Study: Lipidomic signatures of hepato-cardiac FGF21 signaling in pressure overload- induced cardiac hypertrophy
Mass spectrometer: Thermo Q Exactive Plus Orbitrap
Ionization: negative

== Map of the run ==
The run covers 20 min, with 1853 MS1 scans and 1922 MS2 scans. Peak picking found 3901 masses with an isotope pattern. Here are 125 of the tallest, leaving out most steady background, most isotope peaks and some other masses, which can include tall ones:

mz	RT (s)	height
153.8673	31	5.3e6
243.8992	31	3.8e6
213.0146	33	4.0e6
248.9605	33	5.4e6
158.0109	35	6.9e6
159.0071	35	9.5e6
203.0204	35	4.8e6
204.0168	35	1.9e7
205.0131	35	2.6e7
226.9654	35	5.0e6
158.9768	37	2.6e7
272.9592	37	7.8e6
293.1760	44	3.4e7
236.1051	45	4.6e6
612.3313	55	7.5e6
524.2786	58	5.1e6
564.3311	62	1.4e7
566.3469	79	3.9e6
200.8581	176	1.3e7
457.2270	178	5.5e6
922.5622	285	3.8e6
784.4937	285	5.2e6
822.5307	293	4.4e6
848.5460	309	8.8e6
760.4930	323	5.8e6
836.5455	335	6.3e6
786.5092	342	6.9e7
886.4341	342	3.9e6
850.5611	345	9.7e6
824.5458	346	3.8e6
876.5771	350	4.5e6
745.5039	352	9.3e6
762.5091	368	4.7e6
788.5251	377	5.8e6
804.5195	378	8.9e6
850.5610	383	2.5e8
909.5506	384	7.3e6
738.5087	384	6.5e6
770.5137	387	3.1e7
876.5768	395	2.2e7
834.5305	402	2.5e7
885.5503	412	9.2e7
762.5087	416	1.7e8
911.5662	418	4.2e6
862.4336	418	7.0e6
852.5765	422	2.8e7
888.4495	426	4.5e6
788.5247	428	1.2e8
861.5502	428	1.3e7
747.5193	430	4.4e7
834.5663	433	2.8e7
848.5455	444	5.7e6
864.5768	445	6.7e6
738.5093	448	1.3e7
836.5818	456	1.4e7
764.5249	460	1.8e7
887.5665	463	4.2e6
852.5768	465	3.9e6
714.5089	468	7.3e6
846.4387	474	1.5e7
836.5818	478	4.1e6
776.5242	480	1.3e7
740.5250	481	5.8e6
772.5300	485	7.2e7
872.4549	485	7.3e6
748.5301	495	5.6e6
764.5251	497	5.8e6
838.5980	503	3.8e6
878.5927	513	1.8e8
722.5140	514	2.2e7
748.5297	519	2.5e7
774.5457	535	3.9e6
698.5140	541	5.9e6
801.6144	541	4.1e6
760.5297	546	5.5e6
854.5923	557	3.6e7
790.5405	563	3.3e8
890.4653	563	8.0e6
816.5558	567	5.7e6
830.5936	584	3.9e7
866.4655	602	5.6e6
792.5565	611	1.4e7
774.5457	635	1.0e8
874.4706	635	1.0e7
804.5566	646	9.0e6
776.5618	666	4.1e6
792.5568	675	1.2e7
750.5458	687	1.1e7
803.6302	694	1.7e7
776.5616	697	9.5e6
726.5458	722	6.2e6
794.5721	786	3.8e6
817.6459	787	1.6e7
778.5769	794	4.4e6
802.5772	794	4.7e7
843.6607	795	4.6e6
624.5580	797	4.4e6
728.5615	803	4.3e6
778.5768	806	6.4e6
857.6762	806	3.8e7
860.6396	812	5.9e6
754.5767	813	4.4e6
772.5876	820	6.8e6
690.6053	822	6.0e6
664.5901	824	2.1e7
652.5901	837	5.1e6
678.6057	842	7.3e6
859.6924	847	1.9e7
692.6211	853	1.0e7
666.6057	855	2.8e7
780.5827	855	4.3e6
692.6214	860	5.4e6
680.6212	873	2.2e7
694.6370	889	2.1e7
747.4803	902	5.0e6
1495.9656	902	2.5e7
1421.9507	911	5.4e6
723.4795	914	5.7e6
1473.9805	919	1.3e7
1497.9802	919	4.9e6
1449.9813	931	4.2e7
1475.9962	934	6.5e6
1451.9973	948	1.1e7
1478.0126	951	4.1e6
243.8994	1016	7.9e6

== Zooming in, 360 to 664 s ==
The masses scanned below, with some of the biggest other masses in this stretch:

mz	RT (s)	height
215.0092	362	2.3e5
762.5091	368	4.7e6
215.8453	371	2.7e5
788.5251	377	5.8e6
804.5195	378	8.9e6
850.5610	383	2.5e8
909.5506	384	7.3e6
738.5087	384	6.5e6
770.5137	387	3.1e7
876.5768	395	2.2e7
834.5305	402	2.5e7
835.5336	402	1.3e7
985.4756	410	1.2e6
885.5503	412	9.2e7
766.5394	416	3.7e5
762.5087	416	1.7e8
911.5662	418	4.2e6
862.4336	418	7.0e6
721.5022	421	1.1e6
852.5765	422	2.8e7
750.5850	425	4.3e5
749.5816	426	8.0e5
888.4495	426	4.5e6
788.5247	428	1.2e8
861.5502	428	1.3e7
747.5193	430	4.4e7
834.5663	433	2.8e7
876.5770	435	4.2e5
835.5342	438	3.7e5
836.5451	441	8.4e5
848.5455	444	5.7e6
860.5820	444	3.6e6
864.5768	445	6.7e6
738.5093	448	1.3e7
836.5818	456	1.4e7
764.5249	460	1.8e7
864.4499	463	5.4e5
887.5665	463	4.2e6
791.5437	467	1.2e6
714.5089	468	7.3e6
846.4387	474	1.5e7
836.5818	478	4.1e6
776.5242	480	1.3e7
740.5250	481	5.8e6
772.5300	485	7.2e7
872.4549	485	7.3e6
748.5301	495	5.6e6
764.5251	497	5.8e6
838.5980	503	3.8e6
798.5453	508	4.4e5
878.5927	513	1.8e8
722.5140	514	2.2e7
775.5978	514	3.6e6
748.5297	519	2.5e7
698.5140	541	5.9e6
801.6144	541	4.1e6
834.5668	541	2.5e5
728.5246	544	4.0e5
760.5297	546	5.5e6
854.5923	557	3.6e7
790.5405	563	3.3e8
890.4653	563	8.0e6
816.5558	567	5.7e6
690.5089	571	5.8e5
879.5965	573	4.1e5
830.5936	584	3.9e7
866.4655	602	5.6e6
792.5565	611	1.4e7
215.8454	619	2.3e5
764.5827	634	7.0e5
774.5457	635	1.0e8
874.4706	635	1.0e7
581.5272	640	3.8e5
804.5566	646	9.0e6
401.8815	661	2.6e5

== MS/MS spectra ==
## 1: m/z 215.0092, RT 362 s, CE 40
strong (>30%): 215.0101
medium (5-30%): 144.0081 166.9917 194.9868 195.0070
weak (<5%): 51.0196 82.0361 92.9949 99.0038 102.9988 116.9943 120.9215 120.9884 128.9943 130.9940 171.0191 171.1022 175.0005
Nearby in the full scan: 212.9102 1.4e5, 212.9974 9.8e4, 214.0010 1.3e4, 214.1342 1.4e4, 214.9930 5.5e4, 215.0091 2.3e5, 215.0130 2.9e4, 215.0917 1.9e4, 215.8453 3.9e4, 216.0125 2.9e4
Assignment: Losses from the precursor: CO2 to 171.0191. No confident formula. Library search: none.

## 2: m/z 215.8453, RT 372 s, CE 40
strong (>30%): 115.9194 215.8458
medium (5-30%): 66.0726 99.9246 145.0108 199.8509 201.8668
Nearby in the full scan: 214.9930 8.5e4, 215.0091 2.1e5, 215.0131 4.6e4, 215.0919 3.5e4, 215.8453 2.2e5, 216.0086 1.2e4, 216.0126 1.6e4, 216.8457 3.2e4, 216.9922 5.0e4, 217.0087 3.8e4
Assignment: Likely inorganic or metal-containing ion.

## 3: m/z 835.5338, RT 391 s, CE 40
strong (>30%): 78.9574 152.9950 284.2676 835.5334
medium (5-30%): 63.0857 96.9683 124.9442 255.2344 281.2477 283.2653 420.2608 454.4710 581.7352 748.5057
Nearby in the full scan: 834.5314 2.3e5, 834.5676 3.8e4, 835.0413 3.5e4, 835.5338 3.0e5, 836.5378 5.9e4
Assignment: Tentative composition C46H77NO10P-. The selected precursor is its M+1 isotope peak.

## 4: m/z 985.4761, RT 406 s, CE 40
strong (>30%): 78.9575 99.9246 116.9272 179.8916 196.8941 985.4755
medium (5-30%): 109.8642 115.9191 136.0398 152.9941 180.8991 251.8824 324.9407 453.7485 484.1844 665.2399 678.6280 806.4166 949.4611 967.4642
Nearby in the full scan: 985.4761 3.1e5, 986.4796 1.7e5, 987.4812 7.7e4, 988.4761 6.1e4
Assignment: Losses from the precursor: H2O to 967.4642. No confident formula. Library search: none.

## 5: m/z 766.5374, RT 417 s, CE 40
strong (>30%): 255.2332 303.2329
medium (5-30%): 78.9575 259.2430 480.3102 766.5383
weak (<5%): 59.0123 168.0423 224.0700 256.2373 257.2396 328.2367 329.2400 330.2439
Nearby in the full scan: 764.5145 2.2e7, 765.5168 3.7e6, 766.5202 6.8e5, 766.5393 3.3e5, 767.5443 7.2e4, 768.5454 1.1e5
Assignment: Ion C43H77NO8P-, likely [M-H]- of C43H78NO8P; structure open. Class: Glycerophospholipids. The spectrum may be mixed.
Candidates for C43H78NO8P [M-H]-, with the chance of each: CCCCCC=CCC=CCC=CCC=CCCCC(=O)OC(COC(=O)CCCCCCCCCCCCCCC)COP(=O)(O)OCCN(C)C (0.17) | CCC=CCC=CCC=CCC=CCCCCCCC(=O)OCC(COP(=O)(O)OCCN(C)C)OC(=O)CCCCCCCCCCCCCCC (0.06) | something else (0.77)

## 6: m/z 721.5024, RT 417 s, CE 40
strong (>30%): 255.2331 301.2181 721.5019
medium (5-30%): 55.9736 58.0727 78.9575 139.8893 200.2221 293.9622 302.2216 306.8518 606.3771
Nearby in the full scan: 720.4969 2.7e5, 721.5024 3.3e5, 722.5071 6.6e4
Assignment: [M-H]- of PE O-36:6, C41H72NO7P. The selected precursor is its M+1 isotope peak.

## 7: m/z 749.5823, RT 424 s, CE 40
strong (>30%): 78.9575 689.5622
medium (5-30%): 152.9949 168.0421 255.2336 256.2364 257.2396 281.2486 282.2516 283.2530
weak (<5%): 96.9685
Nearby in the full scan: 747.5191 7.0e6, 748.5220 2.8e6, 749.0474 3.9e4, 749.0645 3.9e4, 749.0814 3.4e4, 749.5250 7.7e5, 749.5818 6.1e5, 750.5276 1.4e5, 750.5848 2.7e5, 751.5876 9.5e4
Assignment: Ion C40H82N2O8P-, likely [M+HCOO]- of C39H81N2O6P; structure open. The spectrum may be mixed.

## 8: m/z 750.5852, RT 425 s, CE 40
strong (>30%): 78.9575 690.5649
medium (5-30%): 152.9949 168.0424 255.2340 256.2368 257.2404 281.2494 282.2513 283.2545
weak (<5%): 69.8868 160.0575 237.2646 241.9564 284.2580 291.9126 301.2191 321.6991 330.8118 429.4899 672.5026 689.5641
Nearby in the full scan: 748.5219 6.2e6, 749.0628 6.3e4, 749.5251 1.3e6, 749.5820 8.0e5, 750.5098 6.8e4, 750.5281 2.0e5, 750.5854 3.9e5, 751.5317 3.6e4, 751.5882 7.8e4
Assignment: Tentative composition C40H82N2O8P-. The selected precursor is its M+1 isotope peak.

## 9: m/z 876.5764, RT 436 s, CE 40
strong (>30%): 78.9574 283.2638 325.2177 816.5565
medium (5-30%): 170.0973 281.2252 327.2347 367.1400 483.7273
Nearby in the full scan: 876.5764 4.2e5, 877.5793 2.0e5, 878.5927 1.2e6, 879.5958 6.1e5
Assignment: Peaks explained: 816.5565 C47H79NO8P-, 283.2638 C18H35O2-. Ion C49H83NO10P-, likely [M+HCOO]- of C48H82NO8P; structure open. Class: Glycerophospholipids.

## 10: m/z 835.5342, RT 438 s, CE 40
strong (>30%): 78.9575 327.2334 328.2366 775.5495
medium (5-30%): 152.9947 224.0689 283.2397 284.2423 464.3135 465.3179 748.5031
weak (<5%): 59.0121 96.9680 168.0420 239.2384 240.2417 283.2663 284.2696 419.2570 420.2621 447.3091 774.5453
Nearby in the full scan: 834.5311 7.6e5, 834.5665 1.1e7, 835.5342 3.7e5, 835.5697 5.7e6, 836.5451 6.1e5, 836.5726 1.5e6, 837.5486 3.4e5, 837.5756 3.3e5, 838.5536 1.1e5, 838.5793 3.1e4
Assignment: Composition C46H77NO10P-; not identified further. The selected precursor is its M+1 isotope peak. The spectrum may be mixed.

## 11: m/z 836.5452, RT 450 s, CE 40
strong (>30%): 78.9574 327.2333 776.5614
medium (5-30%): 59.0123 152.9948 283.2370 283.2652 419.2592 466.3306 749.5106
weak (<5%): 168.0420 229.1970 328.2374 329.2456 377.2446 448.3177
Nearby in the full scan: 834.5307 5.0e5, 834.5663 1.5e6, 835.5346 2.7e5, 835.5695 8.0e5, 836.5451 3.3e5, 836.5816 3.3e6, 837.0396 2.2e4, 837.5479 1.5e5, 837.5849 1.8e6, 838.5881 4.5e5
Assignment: Composition C46H79NO10P-; not identified further. Class: Glycerophospholipids.

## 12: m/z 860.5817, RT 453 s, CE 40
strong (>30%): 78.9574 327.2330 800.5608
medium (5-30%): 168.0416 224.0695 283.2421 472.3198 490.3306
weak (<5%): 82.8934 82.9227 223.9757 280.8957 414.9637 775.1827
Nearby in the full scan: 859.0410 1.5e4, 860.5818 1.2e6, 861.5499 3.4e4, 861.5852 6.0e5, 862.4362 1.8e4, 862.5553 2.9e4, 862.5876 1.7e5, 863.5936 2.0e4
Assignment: Peaks explained: 800.5608 C47H79NO7P-, 327.2330 C22H31O2-. [M+HCOO]- of PC O-40:8, C48H82NO7P.

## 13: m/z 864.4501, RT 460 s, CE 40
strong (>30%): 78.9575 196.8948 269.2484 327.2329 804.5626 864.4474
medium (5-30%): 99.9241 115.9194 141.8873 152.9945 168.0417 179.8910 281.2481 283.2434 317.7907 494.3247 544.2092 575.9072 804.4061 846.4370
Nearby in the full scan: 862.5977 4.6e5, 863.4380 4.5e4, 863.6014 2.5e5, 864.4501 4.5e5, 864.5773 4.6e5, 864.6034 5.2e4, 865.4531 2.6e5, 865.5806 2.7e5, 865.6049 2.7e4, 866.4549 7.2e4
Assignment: No confident formula. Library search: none. The spectrum may be mixed.

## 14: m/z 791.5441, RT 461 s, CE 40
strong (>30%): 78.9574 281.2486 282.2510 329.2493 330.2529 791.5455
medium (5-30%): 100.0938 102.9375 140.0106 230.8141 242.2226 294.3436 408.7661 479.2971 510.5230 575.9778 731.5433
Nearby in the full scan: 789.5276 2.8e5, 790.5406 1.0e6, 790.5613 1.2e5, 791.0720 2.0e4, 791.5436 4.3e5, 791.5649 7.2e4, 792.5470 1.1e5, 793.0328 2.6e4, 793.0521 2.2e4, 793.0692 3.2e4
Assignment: Tentative composition C42H80O11P-.

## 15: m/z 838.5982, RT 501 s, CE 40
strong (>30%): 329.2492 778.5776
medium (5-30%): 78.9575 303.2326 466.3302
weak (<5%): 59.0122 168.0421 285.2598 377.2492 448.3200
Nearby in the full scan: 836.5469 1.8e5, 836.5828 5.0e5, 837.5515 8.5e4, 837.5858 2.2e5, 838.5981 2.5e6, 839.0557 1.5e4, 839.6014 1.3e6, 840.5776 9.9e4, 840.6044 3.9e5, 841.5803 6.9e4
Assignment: Composition C47H85NO9P-; not identified further.

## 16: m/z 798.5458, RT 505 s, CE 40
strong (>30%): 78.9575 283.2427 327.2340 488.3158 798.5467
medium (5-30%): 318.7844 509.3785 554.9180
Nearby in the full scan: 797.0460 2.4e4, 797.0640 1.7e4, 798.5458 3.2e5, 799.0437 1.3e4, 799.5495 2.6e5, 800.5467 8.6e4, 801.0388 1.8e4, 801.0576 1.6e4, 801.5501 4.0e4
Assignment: Composition C47H77NO7P-; not identified further.

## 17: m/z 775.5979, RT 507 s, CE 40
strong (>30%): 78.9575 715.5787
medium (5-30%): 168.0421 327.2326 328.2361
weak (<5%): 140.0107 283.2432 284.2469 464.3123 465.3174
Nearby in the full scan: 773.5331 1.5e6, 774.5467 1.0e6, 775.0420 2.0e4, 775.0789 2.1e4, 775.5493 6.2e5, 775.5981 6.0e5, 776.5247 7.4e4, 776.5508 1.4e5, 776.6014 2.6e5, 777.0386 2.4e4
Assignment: Composition C42H84N2O8P-; not identified further. The spectrum may be mixed.

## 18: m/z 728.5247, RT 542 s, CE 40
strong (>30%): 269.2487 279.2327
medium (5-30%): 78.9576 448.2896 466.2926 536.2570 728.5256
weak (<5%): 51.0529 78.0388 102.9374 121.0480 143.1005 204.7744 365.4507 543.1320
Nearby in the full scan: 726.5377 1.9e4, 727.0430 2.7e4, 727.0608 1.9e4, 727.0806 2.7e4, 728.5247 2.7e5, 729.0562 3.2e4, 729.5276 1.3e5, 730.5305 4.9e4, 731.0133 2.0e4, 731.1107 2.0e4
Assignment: Formula candidates: C40H75NO8P- 0.81. Top candidate: [M-H]- of C40H76NO8P. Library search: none.

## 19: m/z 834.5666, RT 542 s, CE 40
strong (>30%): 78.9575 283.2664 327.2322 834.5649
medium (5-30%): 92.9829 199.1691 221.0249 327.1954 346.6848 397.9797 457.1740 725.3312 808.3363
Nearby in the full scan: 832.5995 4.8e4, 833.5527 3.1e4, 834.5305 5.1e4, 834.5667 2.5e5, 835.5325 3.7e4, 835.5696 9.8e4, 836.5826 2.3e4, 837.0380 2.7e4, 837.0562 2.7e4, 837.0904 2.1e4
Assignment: Assigned ions: 327.2322 C22H31O2-, 327.1954 C21H27O3-. Tentative composition C47H81NO9P-.

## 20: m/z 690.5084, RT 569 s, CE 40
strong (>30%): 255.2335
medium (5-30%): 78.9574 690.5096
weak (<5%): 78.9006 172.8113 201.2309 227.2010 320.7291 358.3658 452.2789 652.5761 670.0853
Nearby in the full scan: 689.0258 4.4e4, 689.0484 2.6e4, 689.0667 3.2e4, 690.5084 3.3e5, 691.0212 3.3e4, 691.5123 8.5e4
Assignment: Ion C37H73NO8P-, likely [M-H]- of C37H74NO8P; structure open. Class: Glycerophospholipids. A better scan would help confirm this.

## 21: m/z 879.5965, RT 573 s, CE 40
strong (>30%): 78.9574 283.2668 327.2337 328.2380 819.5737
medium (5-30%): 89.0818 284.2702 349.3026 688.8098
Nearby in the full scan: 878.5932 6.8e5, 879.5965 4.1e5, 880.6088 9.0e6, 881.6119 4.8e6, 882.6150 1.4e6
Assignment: Losses from the precursor: C2H4O2 to 819.5737. Composition C49H85NO10P-; not identified further. The selected precursor is its M+1 isotope peak.

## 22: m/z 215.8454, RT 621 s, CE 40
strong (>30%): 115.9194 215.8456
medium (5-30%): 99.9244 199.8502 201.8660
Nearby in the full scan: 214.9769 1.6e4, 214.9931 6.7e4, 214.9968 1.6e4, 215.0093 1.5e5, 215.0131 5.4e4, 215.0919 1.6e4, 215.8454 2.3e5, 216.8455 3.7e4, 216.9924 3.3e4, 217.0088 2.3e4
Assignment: Likely inorganic or metal-containing ion.

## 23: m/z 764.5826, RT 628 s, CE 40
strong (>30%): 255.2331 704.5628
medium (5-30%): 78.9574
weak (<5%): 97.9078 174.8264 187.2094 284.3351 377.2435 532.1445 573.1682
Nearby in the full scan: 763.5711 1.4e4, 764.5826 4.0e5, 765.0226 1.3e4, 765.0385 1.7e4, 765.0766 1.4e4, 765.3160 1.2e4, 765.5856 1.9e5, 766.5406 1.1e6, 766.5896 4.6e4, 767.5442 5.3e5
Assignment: Ion C41H83NO9P-, likely [M+HCOO]- of C40H82NO7P; structure open. Class: Glycerophospholipids.

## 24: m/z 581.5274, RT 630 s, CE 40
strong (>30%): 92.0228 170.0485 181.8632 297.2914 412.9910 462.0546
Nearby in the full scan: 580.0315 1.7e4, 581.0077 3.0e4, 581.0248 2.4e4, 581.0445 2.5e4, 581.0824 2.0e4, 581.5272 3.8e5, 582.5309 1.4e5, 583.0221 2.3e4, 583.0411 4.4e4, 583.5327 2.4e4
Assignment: Tentative composition C35H69N2O4-.

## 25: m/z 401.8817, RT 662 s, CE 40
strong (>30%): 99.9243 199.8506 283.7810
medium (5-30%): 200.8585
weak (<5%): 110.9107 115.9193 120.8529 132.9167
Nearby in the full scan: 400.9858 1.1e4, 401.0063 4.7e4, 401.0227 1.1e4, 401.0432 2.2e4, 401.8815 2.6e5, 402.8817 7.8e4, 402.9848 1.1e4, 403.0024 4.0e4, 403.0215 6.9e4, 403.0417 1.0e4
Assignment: Likely inorganic or metal-containing ion.

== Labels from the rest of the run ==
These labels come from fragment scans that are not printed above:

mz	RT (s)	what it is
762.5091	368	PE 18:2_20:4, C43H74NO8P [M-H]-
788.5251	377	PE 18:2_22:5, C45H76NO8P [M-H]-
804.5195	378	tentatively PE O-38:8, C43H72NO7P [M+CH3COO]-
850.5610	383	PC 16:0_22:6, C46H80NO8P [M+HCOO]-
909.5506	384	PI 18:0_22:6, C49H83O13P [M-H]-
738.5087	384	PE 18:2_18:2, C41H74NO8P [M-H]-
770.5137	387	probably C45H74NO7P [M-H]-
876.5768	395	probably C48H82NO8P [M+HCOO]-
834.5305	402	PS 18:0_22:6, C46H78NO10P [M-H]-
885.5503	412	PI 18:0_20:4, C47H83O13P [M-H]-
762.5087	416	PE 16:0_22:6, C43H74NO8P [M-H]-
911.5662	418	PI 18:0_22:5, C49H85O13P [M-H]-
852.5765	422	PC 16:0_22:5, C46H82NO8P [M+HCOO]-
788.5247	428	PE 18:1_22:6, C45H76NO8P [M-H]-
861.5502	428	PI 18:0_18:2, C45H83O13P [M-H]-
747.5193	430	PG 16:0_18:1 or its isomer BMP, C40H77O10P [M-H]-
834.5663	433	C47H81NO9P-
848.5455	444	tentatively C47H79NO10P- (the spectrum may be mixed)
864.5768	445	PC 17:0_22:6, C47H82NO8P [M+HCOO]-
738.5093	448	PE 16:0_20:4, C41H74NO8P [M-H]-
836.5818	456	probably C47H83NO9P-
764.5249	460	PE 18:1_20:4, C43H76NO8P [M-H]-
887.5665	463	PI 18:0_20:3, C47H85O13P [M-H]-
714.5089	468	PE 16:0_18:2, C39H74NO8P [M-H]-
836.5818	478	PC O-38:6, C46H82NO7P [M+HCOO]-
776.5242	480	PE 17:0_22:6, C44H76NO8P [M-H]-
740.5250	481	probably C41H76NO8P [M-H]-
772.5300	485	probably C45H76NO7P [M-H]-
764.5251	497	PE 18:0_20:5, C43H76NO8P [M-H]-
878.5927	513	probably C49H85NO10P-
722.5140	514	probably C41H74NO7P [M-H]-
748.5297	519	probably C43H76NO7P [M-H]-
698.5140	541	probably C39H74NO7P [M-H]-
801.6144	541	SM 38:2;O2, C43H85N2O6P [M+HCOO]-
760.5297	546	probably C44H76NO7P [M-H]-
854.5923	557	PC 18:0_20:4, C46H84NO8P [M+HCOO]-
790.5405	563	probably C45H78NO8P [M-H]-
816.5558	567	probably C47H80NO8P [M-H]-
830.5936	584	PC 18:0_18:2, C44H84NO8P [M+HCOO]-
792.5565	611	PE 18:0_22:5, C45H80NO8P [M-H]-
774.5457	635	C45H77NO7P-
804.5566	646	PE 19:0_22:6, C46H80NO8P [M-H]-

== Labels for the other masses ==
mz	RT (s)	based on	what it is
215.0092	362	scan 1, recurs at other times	unknown (perhaps background, or a peak's tail)
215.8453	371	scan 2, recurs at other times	probably an inorganic or metal-containing ion (perhaps background, or a peak's tail)
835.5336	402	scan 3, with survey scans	probably an isotope peak of 834.5305
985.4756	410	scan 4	unknown
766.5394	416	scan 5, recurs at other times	probably C43H78NO8P [M-H]- (the spectrum may be mixed) (perhaps background, or a peak's tail)
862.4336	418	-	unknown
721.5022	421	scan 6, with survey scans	probably an isotope peak of 720.4979
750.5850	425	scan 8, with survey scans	probably an isotope peak of 749.5816
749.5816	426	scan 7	probably C39H81N2O6P [M+HCOO]- (the spectrum may be mixed)
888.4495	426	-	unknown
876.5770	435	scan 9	probably C48H82NO8P [M+HCOO]-
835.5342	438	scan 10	perhaps an isotope peak of C46H77NO10P-
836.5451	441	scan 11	C46H79NO10P-
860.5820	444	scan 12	PC O-40:8, C48H82NO7P [M+HCOO]-
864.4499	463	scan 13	unknown
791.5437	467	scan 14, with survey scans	probably an isotope peak of 790.5403, and not the ion that its scan alone suggests
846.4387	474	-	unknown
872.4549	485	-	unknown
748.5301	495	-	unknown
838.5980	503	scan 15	probably C47H85NO9P-
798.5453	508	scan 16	probably C47H77NO7P-
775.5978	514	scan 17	probably C42H84N2O8P- (the spectrum may be mixed)
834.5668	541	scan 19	tentatively C47H81NO9P-
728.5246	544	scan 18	unknown
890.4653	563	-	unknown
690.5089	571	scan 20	probably C37H74NO8P [M-H]-
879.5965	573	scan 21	perhaps an isotope peak of C49H85NO10P-
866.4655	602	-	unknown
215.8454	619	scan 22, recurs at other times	probably an inorganic or metal-containing ion (perhaps background, or a peak's tail)
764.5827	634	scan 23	probably C40H82NO7P [M+HCOO]-
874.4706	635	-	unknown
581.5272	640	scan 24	tentatively C35H69N2O4-
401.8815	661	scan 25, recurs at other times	probably an inorganic or metal-containing ion (perhaps background, or a peak's tail)